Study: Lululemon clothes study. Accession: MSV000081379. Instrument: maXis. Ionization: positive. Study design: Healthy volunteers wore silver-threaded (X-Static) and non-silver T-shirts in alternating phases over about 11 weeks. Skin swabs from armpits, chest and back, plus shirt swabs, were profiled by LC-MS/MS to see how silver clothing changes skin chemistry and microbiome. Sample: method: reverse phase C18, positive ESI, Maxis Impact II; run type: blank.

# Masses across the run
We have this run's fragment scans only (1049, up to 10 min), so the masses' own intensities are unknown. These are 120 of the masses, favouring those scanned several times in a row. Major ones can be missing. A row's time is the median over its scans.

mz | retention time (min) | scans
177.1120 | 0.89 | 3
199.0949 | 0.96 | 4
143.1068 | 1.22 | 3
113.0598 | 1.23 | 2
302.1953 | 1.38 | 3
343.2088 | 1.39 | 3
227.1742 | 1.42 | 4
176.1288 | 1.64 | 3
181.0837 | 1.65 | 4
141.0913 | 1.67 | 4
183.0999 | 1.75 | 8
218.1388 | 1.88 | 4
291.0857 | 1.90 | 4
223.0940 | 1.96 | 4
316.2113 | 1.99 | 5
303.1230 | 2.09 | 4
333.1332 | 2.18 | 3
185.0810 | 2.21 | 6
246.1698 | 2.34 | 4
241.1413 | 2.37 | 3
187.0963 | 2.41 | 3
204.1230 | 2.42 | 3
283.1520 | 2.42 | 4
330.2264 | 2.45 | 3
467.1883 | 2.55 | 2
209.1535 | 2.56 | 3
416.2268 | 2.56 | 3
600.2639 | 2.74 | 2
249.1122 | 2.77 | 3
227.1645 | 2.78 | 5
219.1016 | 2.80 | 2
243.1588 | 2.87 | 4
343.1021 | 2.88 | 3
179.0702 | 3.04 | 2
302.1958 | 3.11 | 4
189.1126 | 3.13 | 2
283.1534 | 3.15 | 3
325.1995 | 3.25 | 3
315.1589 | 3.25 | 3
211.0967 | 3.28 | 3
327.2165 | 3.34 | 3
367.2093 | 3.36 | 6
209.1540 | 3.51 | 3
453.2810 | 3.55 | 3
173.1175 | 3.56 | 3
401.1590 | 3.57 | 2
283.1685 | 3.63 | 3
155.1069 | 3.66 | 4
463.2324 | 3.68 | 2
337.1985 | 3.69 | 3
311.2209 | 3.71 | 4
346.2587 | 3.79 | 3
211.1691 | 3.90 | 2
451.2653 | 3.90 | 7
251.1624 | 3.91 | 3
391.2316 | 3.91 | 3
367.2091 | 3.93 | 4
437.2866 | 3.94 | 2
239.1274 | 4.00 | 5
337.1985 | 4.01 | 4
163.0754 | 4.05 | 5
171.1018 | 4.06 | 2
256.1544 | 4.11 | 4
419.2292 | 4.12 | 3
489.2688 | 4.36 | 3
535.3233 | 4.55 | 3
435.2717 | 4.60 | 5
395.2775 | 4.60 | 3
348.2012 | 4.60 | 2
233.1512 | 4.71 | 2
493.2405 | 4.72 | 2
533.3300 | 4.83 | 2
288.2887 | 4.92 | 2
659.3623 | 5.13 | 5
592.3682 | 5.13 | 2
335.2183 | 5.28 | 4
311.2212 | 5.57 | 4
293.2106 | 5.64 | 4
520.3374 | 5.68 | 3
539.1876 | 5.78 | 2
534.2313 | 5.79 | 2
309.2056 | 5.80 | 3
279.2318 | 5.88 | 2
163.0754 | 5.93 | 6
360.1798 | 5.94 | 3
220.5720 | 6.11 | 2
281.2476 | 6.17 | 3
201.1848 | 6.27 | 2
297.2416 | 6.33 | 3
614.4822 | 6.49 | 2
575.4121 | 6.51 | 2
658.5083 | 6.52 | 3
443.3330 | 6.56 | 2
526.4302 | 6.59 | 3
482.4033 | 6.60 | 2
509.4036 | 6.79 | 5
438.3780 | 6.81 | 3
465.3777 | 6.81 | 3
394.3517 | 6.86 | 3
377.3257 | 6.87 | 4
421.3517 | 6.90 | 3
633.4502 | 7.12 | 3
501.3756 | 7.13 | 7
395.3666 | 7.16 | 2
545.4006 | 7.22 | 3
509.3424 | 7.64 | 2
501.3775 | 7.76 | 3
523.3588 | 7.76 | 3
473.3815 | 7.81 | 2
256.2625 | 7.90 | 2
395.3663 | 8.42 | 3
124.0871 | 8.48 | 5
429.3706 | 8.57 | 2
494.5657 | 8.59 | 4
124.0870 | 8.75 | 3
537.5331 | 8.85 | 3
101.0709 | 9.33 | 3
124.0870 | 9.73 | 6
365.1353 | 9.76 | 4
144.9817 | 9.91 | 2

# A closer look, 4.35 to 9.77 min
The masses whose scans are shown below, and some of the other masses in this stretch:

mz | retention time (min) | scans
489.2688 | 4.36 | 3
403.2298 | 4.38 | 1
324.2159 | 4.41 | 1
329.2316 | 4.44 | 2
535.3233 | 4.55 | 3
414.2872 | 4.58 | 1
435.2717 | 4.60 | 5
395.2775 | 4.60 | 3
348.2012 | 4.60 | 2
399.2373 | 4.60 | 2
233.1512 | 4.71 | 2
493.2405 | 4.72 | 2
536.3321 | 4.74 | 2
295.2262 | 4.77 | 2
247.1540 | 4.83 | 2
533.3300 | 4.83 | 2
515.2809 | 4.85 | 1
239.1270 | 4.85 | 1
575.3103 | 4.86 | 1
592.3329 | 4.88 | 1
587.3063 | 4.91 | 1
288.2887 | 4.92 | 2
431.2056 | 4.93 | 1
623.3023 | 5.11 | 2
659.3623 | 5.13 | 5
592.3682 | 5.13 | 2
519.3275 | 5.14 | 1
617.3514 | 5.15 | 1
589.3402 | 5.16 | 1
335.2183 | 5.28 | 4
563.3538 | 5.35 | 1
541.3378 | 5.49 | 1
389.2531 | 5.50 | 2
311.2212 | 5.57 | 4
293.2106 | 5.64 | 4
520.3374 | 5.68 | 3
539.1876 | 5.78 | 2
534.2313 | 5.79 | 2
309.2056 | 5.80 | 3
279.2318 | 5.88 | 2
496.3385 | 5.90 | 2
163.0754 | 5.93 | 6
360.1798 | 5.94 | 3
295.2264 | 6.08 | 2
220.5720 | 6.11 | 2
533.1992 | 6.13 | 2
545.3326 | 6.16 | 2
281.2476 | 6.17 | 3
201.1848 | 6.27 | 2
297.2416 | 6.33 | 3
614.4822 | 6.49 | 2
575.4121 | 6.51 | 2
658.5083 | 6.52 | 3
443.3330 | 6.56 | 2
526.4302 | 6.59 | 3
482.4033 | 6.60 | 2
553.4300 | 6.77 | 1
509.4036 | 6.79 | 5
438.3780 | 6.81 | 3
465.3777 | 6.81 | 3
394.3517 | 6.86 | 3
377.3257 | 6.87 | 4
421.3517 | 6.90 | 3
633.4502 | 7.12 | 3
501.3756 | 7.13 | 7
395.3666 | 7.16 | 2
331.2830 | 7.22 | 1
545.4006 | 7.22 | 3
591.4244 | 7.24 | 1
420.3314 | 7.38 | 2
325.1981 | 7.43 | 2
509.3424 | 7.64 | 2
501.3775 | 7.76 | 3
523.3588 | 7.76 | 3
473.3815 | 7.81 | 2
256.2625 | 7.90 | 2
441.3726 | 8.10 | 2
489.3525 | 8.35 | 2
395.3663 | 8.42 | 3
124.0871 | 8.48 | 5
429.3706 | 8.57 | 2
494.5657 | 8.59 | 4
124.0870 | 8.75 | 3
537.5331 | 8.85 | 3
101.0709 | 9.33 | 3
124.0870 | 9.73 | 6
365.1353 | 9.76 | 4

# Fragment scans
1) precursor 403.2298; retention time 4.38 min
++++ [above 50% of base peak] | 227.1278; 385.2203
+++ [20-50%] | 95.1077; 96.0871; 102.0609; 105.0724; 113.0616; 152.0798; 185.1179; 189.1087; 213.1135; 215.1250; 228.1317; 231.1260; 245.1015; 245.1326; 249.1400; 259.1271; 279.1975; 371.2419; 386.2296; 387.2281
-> Precursor loses H2O to 385.2203. Fragments with one fitting formula: 113.0616 C6H9O2+. Formula: undetermined. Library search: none.

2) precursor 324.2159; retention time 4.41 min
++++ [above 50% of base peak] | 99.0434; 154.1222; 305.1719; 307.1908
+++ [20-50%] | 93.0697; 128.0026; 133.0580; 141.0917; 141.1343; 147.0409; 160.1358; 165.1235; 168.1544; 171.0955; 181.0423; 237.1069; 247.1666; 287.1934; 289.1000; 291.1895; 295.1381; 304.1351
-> Tentative composition C18H30NO4+. Much of the strong signal is not assigned to this ion.

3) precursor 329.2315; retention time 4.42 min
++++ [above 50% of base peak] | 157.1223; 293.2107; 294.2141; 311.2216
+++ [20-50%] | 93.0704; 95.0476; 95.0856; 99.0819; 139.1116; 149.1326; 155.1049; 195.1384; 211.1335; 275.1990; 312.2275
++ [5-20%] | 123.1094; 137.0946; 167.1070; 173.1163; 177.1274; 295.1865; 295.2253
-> Likely formula C18H32O5 ([M+H]+, ion C18H33O5+).
Peak assignments:
  93.0704 C7H9+
  95.0476 C6H7O+
  95.0856 C7H11+
  99.0819 C6H11O+
  137.0946 C9H13O+
  139.1116 C9H15O+
  149.1326 C11H17+
  155.1049 C9H15O2+
  157.1223 C9H17O2+
  167.1070 C10H15O2+
  173.1163 C9H17O3+
  177.1274 C12H17O+
  195.1384 C12H19O2+
  211.1335 C12H19O3+
  275.1990 C18H27O2+
  293.2107 C18H29O3+
  311.2216 C18H31O4+

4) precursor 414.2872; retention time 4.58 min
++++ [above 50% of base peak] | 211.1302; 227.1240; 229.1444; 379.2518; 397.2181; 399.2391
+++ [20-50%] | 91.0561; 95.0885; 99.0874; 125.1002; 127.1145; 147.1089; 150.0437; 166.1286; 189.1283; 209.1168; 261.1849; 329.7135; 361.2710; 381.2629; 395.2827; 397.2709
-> Precursor loses H2O + NH3 to 379.2518. Formula: undetermined. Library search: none.

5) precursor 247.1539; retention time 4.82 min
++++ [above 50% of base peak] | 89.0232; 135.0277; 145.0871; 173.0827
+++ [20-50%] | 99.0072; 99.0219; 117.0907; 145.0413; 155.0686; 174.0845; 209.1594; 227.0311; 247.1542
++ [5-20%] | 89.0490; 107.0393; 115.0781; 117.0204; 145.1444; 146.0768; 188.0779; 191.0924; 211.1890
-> Tentative composition C12H23O5+.
Peak assignments:
  89.0232 C3H5O3+
  99.0072 C4H3O3+
  117.0907 C6H13O2+
  135.0277 C4H7O5+
  145.0871 C7H13O3+
  173.0827 C8H13O4+
  191.0924 C8H15O5+
  247.1542 precursor
Possible structures for C12H22O5 [M+H]+ (probability):
  0.29 butyl 2-(2-butoxy-2-oxoethoxy)acetate, CCCCOC(=O)COCC(=O)OCCCC
  0.09 dibutyl (s)-malate, CCCCOC(=O)CC(O)C(=O)OCCCC
  0.05 3,4-dibutoxy-4-oxobutanoic acid, CCCCOC(=O)C(CC(=O)O)OCCCC
  0.57 other

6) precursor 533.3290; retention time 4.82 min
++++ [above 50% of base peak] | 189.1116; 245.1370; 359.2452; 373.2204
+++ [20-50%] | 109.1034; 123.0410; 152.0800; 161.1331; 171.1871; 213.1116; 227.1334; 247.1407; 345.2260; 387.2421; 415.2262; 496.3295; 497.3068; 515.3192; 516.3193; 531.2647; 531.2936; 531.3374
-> Likely formula C27H48O10 ([M+H]+, ion C27H49O10+). A better scan would help confirm this.
Peak assignments:
  161.1331 C12H17+
  189.1116 C9H17O4+
  213.1116 C11H17O4+
  245.1370 C12H21O5+
  345.2260 C18H33O6+
  359.2452 C19H35O6+
  373.2204 C19H33O7+
  387.2421 C20H35O7+
  497.3068 C27H45O8+
  515.3192 C27H47O9+

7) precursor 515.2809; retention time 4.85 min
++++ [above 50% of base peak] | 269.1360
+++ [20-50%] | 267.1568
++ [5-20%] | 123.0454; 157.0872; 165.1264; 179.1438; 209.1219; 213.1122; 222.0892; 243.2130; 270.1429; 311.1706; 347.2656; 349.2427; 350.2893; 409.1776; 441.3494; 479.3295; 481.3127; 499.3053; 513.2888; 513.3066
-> [2M+Na]+ of C12H22O5; best candidate, uncertain: dibutyl (s)-malate, CCCCOC(=O)CC(O)C(=O)OCCCC. This ion alone may not settle the call.
Peak assignments:
  123.0454 C7H7O2+
  157.0872 C8H13O3+
  179.1438 C12H19O+
  243.2130 C18H27+
  311.1706 C13H27O8+

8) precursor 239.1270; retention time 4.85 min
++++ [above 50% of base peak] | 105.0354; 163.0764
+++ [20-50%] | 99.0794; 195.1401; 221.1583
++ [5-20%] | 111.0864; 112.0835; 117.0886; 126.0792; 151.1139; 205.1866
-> Tentative composition C13H19O4+. A better scan would help confirm this.
Peak assignments:
  99.0794 C6H11O+
  105.0354 C7H5O+
  163.0764 C10H11O2+
  195.1401 C12H19O2+
Possible structures for C13H18O4 [M+H]+ (probability):
  0.25 1-(2-hydroxypropoxy)propan-2-yl benzoate, CC(O)COCC(C)OC(=O)c1ccccc1
  0.07 1-(1-hydroxypropan-2-yloxy)propan-2-yl benzoate, CC(CO)OCC(C)OC(=O)c1ccccc1
  0.68 other

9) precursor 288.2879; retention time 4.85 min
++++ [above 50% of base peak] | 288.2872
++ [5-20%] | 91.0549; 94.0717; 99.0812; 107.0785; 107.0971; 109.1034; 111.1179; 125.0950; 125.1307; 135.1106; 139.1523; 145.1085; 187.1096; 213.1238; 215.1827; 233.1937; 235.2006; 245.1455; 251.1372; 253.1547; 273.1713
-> Tentative composition C17H38NO2+. A better scan would help confirm this.

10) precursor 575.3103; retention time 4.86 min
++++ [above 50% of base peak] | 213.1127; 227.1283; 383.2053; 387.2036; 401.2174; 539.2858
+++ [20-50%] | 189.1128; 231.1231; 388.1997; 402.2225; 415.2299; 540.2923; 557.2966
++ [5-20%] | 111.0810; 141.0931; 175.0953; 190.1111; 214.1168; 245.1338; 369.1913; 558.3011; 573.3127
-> Tentative composition C28H47O12+.
Peak assignments:
  111.0810 C7H11O+
  175.0953 C8H15O4+
  189.1128 C9H17O4+
  213.1127 C11H17O4+
  227.1283 C12H19O4+
  231.1231 C11H19O5+
  245.1338 C19H17+
  369.1913 C19H29O7+
  383.2053 C20H31O7+
  387.2036 C19H31O8+
  401.2174 C20H33O8+
  415.2299 C21H35O8+
  539.2858 C28H43O10+
  557.2966 C28H45O11+

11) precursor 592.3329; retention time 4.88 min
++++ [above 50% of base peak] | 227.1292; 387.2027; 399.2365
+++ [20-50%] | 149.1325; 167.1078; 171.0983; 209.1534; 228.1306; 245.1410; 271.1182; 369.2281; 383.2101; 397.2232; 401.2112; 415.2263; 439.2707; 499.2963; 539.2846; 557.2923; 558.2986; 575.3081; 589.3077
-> Composition C28H50NO12+; not identified further. This ion alone may not settle the call.
Peak assignments:
  149.1325 C11H17+
  167.1078 C10H15O2+
  209.1534 C13H21O2+
  227.1292 C12H19O4+
  271.1182 C13H19O6+
  369.2281 C20H33O6+
  383.2101 C20H31O7+
  387.2027 C19H31O8+
  397.2232 C21H33O7+
  399.2365 C21H35O7+
  439.2707 C24H39O7+
  539.2846 C28H43O10+
  557.2923 C28H45O11+
  575.3081 C28H47O12+

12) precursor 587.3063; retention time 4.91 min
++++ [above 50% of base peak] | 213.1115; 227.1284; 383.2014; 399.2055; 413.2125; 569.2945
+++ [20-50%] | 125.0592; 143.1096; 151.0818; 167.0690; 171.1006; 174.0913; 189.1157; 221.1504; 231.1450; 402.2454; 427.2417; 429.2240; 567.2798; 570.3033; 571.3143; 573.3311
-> Precursor loses H2O to 569.2945. Tentative formulas, best first: C30H43N4O8+, score 0.18. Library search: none.

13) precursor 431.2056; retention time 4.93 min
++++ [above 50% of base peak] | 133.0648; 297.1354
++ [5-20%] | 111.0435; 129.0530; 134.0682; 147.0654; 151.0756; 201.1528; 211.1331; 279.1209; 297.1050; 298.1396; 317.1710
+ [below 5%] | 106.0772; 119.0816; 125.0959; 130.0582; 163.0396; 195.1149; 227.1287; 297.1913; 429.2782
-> Tentative composition C24H31O7+.
Peak assignments:
  111.0435 C6H7O2+
  125.0959 C8H13O+
  129.0530 C6H9O3+
  133.0648 C9H9O+
  147.0654 C6H11O4+
  151.0756 C9H11O2+
  163.0396 C9H7O3+
  195.1149 C15H15+
  211.1331 C12H19O3+
  227.1287 C12H19O4+
  279.1209 C15H19O5+
  297.1354 C15H21O6+

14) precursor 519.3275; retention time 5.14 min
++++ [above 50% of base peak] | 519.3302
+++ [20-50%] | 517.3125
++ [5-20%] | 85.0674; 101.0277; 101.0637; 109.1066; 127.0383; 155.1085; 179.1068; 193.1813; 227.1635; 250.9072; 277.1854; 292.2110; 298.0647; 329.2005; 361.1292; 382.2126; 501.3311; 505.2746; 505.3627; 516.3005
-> Fragments with one fitting formula: 155.1085 C9H15O2+. Formula: undetermined. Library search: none.

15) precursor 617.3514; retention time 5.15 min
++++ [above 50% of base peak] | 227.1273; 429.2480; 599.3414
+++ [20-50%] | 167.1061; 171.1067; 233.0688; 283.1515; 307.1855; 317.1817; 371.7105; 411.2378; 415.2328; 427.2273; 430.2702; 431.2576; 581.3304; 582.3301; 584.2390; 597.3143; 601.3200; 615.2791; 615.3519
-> Precursor loses H2O to 599.3414, 2 H2O to 581.3304. Formula: undetermined. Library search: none.

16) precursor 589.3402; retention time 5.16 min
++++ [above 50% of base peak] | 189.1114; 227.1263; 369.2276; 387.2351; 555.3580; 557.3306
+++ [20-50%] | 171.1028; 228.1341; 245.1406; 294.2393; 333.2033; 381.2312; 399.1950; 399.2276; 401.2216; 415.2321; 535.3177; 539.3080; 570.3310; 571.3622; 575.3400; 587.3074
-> Precursor loses H2S to 555.3580. Formula: undetermined. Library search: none.

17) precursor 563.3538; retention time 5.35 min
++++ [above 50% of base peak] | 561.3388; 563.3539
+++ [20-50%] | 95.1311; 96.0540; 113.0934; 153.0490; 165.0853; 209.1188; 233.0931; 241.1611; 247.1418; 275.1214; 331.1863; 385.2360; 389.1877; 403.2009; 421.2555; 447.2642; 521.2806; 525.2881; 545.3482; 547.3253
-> Precursor loses H2O to 545.3482. Formula: undetermined. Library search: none.

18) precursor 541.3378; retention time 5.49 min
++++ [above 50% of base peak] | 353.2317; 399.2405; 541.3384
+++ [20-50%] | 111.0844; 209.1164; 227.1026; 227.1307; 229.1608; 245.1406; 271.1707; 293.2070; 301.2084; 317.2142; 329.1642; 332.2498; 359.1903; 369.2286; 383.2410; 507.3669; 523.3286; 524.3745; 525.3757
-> Precursor loses H2O to 523.3286. Formula: undetermined. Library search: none.

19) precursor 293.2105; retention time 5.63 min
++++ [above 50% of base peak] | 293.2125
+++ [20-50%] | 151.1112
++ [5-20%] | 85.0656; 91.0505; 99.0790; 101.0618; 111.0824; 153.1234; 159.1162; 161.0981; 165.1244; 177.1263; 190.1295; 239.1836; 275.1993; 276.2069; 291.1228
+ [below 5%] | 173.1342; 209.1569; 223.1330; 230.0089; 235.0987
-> Tentative composition C18H29O3+.
Peak assignments:
  85.0656 C5H9O+
  99.0790 C6H11O+
  111.0824 C7H11O+
  151.1112 C10H15O+
  159.1162 C12H15+
  161.0981 C11H13O+
  173.1342 C13H17+
  177.1263 C12H17O+
  223.1330 C13H19O3+
  275.1993 C18H27O2+
  293.2125 precursor

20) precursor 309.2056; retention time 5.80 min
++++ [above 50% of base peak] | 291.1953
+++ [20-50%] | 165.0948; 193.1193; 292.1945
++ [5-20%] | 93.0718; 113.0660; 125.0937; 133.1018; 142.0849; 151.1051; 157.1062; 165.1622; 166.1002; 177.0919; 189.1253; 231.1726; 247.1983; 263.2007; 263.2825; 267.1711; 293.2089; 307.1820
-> Composition C18H29O4+; not identified further.
Peak assignments:
  93.0718 C7H9+
  133.1018 C10H13+
  165.1622 C12H21+
  177.0919 C11H13O2+
  189.1253 C13H17O+
  231.1726 C16H23O+
  263.2007 C17H27O2+
  291.1953 C18H27O3+

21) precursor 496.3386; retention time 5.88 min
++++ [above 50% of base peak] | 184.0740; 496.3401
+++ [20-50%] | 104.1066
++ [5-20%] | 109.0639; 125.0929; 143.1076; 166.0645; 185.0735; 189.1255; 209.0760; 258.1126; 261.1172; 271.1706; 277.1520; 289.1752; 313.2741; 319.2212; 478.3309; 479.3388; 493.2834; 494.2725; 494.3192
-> [M+H]+ of LPC 16:0, C24H50NO7P (rule-based lipid annotation).
Peak assignments:
  104.1066 C5H14NO+
  109.0639 C7H9O+
  143.1076 C8H15O2+
  189.1255 C13H17O+
  271.1706 C18H23O2+
  313.2741 C19H37O3+
  478.3309 C24H49NO6P+
  496.3401 precursor

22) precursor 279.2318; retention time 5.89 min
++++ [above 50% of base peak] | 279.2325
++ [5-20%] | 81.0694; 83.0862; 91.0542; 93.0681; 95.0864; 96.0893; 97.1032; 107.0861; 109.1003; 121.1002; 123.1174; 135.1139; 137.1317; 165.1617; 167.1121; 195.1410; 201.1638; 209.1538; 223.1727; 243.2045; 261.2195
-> Composition C18H31O2+; not identified further.
Peak assignments:
  81.0694 C6H9+
  83.0862 C6H11+
  91.0542 C7H7+
  93.0681 C7H9+
  95.0864 C7H11+
  107.0861 C8H11+
  109.1003 C8H13+
  121.1002 C9H13+
  123.1174 C9H15+
  137.1317 C10H17+
  201.1638 C15H21+
  209.1538 C13H21O2+
  261.2195 C18H29O+

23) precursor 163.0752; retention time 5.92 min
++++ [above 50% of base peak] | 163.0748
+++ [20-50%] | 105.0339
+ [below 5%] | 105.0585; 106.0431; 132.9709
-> Composition C10H11O2+; not identified further. May be an in-source fragment.
Peak assignments:
  105.0339 C7H5O+
  163.0748 precursor

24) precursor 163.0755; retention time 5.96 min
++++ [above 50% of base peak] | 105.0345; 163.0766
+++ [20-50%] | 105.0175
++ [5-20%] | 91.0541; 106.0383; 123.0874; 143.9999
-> Composition C10H11O2+; not identified further. May be an in-source fragment.
Peak assignments:
  91.0541 C7H7+
  105.0345 C7H5O+
  163.0766 precursor

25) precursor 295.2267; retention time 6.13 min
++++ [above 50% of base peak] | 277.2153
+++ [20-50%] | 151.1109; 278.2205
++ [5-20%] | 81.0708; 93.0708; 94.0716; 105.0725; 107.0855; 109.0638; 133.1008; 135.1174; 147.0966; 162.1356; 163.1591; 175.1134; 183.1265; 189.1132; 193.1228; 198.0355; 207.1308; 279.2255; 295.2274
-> Composition C18H31O3+; not identified further.
Peak assignments:
  81.0708 C6H9+
  93.0708 C7H9+
  107.0855 C8H11+
  109.0638 C7H9O+
  133.1008 C10H13+
  135.1174 C10H15+
  151.1109 C10H15O+
  193.1228 C12H17O2+
  277.2153 C18H29O2+
  295.2274 precursor

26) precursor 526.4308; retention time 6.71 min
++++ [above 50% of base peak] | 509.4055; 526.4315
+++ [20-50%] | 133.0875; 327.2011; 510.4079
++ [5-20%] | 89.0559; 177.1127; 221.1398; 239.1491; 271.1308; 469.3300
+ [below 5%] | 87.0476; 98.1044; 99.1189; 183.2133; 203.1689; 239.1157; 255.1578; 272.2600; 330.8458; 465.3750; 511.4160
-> Likely formula C27H56O8 ([M+NH4]+, ion C27H60NO8+).
Peak assignments:
  239.1491 C10H23O6+
  255.1578 C14H23O4+
  272.2600 C16H34NO2+
  327.2011 C14H31O8+
  465.3750 C25H53O7+
  509.4055 C27H57O8+
  526.4315 precursor
Possible structures for C27H56O8 [M+NH4]+ (probability):
  0.15 CC(C)CCCCCCCCCCOCCOCCOCCOCCOCCOCCOCCO
  0.13 CCCCCCCCCCCCCOCCOCCOCCOCCOCCOCCOCCO
  0.72 other

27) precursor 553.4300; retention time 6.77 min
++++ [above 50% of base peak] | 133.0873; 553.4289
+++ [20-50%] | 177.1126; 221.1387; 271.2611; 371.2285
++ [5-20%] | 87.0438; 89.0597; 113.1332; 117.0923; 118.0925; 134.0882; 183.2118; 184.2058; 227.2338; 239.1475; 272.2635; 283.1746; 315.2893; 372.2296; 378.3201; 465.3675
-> Likely formula C29H60O9 ([M+H]+, ion C29H61O9+). Likely class: Organooxygen compounds.
Peak assignments:
  87.0438 C4H7O2+
  89.0597 C4H9O2+
  113.1332 C8H17+
  117.0923 C6H13O2+
  133.0873 C6H13O3+
  177.1126 C8H17O4+
  183.2118 C13H27+
  221.1387 C10H21O5+
  239.1475 C10H23O6+
  271.2611 C17H35O2+
  283.1746 C12H27O7+
  315.2893 C19H39O3+
  371.2285 C16H35O9+
  553.4289 precursor
Possible structures for C29H60O9 [M+H]+ (probability):
  0.36 CCCCCCCCCCCCCOCCOCCOCCOCCOCCOCCOCCOCCO
  0.05 CC(C)CCCCCCCCCCOCCOCCOCCOCCOCCOCCOCCOCCO
  0.59 other

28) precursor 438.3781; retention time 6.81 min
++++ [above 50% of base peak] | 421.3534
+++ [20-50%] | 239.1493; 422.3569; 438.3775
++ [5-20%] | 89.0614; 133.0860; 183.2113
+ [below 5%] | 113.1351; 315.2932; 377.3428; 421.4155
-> Likely formula C23H48O6 ([M+NH4]+, ion C23H52NO6+). Likely class: Organooxygen compounds.
Peak assignments:
  183.2113 C13H27+
  239.1493 C10H23O6+
  421.3534 C23H49O6+
  438.3775 precursor
Possible structures for C23H48O6 [M+NH4]+ (probability):
  0.37 2-[2-[2-[2-(2-tridecoxyethoxy)ethoxy]ethoxy]ethoxy]ethanol, CCCCCCCCCCCCCOCCOCCOCCOCCOCCO
  0.03 CCCCCCCCCCC(C)COCCOCCOCCOCCOCCO (in silico)
  0.60 other

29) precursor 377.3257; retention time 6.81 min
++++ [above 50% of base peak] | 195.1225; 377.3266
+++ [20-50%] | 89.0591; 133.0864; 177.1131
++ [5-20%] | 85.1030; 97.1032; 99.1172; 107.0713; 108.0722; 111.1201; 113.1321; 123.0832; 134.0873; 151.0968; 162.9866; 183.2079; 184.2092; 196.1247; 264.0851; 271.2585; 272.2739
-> Likely formula C21H44O5 ([M+H]+, ion C21H45O5+).
Peak assignments:
  85.1030 C6H13+
  99.1172 C7H15+
  107.0713 C4H11O3+
  113.1321 C8H17+
  151.0968 C6H15O4+
  195.1225 C8H19O5+
  377.3266 precursor
Possible structures for C21H44O5 [M+H]+ (probability):
  0.43 2-[2-[2-(2-tridecoxyethoxy)ethoxy]ethoxy]ethanol, CCCCCCCCCCCCCOCCOCCOCCOCCO
  0.05 2-[2-[2-[2-(11-methyldodecoxy)ethoxy]ethoxy]ethoxy]ethanol, CC(C)CCCCCCCCCCOCCOCCOCCOCCO
  0.52 other

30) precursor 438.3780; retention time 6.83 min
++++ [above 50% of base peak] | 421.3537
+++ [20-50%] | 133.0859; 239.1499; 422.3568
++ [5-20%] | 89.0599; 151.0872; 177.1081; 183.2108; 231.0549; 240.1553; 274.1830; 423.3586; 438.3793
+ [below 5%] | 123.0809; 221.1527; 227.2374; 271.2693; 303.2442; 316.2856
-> Likely formula C23H48O6 ([M+NH4]+, ion C23H52NO6+). Likely class: Organooxygen compounds.
Peak assignments:
  123.0809 C8H11O+
  183.2108 C13H27+
  221.1527 C14H21O2+
  227.2374 C15H31O+
  239.1499 C10H23O6+
  421.3537 C23H49O6+
  438.3793 precursor
Possible structures for C23H48O6 [M+NH4]+ (probability):
  0.37 2-[2-[2-[2-(2-tridecoxyethoxy)ethoxy]ethoxy]ethoxy]ethanol, CCCCCCCCCCCCCOCCOCCOCCOCCOCCO
  0.03 CCCCCCCCCCC(C)COCCOCCOCCOCCOCCO (in silico)
  0.60 other

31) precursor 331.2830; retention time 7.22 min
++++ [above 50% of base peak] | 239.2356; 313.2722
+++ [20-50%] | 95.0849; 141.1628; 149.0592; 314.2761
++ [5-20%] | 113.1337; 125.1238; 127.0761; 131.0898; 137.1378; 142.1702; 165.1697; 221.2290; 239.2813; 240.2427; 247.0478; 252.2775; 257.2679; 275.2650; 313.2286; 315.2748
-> Composition C19H39O4+; not identified further.
Peak assignments:
  95.0849 C7H11+
  113.1337 C8H17+
  127.0761 C7H11O2+
  141.1628 C10H21+
  221.2290 C16H29+
  239.2356 C16H31O+
  313.2722 C19H37O3+

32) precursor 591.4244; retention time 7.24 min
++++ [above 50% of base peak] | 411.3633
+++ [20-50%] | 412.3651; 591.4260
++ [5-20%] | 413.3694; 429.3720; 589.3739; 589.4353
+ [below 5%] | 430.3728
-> Likely formula C35H58O7 ([M+H]+, ion C35H59O7+).
Peak assignments:
  411.3633 C29H47O+
  429.3720 C29H49O2+
  591.4260 precursor
Possible structures for C35H58O7 [M+H]+ (probability):
  0.47 CCC(CCC(C)C1CCC2C3C(=O)C=C4CC(OC5OC(CO)C(O)C(O)C5O)CCC4(C)C3CCC12C)C(C)C
  0.53 other

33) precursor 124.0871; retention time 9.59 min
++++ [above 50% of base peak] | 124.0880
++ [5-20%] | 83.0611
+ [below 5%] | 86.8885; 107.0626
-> Composition C6H10N3+; not identified further.
Peak assignments:
  83.0611 C4H7N2+
  124.0880 precursor

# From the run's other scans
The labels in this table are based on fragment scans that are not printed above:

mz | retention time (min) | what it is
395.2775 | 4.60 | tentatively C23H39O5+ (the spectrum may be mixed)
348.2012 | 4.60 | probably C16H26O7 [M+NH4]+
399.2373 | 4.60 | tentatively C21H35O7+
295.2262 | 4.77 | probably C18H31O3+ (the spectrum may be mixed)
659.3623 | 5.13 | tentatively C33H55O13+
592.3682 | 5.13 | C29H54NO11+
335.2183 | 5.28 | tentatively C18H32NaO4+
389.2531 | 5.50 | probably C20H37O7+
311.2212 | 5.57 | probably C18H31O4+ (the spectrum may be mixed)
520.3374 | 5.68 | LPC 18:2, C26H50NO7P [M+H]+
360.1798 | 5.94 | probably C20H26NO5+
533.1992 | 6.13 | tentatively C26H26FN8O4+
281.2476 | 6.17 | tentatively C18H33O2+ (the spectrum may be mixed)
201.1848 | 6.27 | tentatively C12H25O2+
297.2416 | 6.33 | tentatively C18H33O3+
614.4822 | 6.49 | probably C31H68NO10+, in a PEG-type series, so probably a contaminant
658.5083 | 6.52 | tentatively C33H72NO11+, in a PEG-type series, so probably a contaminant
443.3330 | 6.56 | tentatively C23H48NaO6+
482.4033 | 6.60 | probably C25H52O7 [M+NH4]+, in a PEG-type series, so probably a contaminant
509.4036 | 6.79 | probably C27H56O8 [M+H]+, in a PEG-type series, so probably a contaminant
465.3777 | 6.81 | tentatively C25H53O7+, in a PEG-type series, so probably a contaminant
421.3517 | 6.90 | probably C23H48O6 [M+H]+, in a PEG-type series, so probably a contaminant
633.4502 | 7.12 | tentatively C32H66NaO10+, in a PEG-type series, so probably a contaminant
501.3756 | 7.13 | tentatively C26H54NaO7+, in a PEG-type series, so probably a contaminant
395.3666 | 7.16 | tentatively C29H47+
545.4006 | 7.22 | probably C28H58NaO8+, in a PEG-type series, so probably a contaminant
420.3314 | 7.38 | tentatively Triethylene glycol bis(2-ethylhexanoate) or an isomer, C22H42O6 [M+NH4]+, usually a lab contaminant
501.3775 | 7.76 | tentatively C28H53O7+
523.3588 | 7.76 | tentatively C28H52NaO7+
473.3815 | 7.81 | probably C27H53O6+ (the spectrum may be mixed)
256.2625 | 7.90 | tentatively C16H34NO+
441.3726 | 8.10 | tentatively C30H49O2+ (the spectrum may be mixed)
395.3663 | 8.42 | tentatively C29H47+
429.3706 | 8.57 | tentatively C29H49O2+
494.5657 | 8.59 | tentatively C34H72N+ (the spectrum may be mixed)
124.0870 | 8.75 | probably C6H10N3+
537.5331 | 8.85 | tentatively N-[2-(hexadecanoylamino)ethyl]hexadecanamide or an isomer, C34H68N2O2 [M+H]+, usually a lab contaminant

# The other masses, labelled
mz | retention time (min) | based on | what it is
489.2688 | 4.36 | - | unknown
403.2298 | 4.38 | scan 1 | unknown
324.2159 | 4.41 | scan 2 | tentatively C18H30NO4+ (the spectrum may be mixed)
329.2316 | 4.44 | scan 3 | probably C18H32O5 [M+H]+
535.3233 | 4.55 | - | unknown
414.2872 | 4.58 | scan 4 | unknown
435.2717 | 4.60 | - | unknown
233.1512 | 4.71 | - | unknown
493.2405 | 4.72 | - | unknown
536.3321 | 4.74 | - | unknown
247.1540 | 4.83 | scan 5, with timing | probably [M+H]+ of the molecule that gives 515.2809 (tentatively dibutyl (s)-malate), usually a lab contaminant
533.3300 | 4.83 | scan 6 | probably C27H48O10 [M+H]+
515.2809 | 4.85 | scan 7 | tentatively dibutyl (s)-malate, C12H22O5 [2M+Na]+, usually a lab contaminant
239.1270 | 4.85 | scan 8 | tentatively C13H19O4+
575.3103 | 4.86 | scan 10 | tentatively C28H47O12+
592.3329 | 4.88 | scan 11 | probably C28H50NO12+
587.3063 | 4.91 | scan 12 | unknown
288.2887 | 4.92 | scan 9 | tentatively C17H38NO2+
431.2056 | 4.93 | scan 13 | tentatively C24H31O7+
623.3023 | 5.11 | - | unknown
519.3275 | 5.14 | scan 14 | unknown
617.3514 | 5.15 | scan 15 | unknown
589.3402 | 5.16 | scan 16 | unknown
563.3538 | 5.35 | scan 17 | unknown
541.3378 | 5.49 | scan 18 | unknown
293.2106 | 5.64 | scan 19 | tentatively C18H29O3+
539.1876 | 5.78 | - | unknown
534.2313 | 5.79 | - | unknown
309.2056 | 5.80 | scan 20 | C18H29O4+
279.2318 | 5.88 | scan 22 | C18H31O2+
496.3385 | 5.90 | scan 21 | LPC 16:0, C24H50NO7P [M+H]+
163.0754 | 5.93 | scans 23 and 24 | C10H11O2+
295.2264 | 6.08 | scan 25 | C18H31O3+
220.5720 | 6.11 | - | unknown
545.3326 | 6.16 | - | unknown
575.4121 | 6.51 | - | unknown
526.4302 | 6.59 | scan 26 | probably C27H56O8 [M+NH4]+, in a PEG-type series, so probably a contaminant
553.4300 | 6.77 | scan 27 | probably C29H60O9 [M+H]+, in a PEG-type series, so probably a contaminant
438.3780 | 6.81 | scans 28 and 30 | probably C23H48O6 [M+NH4]+, in a PEG-type series, so probably a contaminant
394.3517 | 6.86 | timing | probably [M+NH4]+ of the molecule that gives 377.3257 (C21H44O5), in a PEG-type series, so probably a contaminant
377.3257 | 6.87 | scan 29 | probably C21H44O5 [M+H]+, in a PEG-type series, so probably a contaminant
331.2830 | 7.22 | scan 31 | C19H39O4+
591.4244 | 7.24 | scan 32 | probably C35H58O7 [M+H]+
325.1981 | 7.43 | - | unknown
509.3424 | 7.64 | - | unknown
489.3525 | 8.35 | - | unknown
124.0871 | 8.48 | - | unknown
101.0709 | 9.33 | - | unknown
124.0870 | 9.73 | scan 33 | C6H10N3+
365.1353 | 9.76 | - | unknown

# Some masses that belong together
- At 4.85 min, 2 masses probably come from one molecule, tentatively dibutyl (s)-malate (C12H22O5), usually a lab contaminant: 515.2809 [2M+Na]+ and 247.1540 [M+H]+.
- At 6.87 min, 2 masses probably come from one molecule, C21H44O5, in a PEG-type series, so probably a contaminant: 377.3257 [M+H]+ and 394.3517 [M+NH4]+.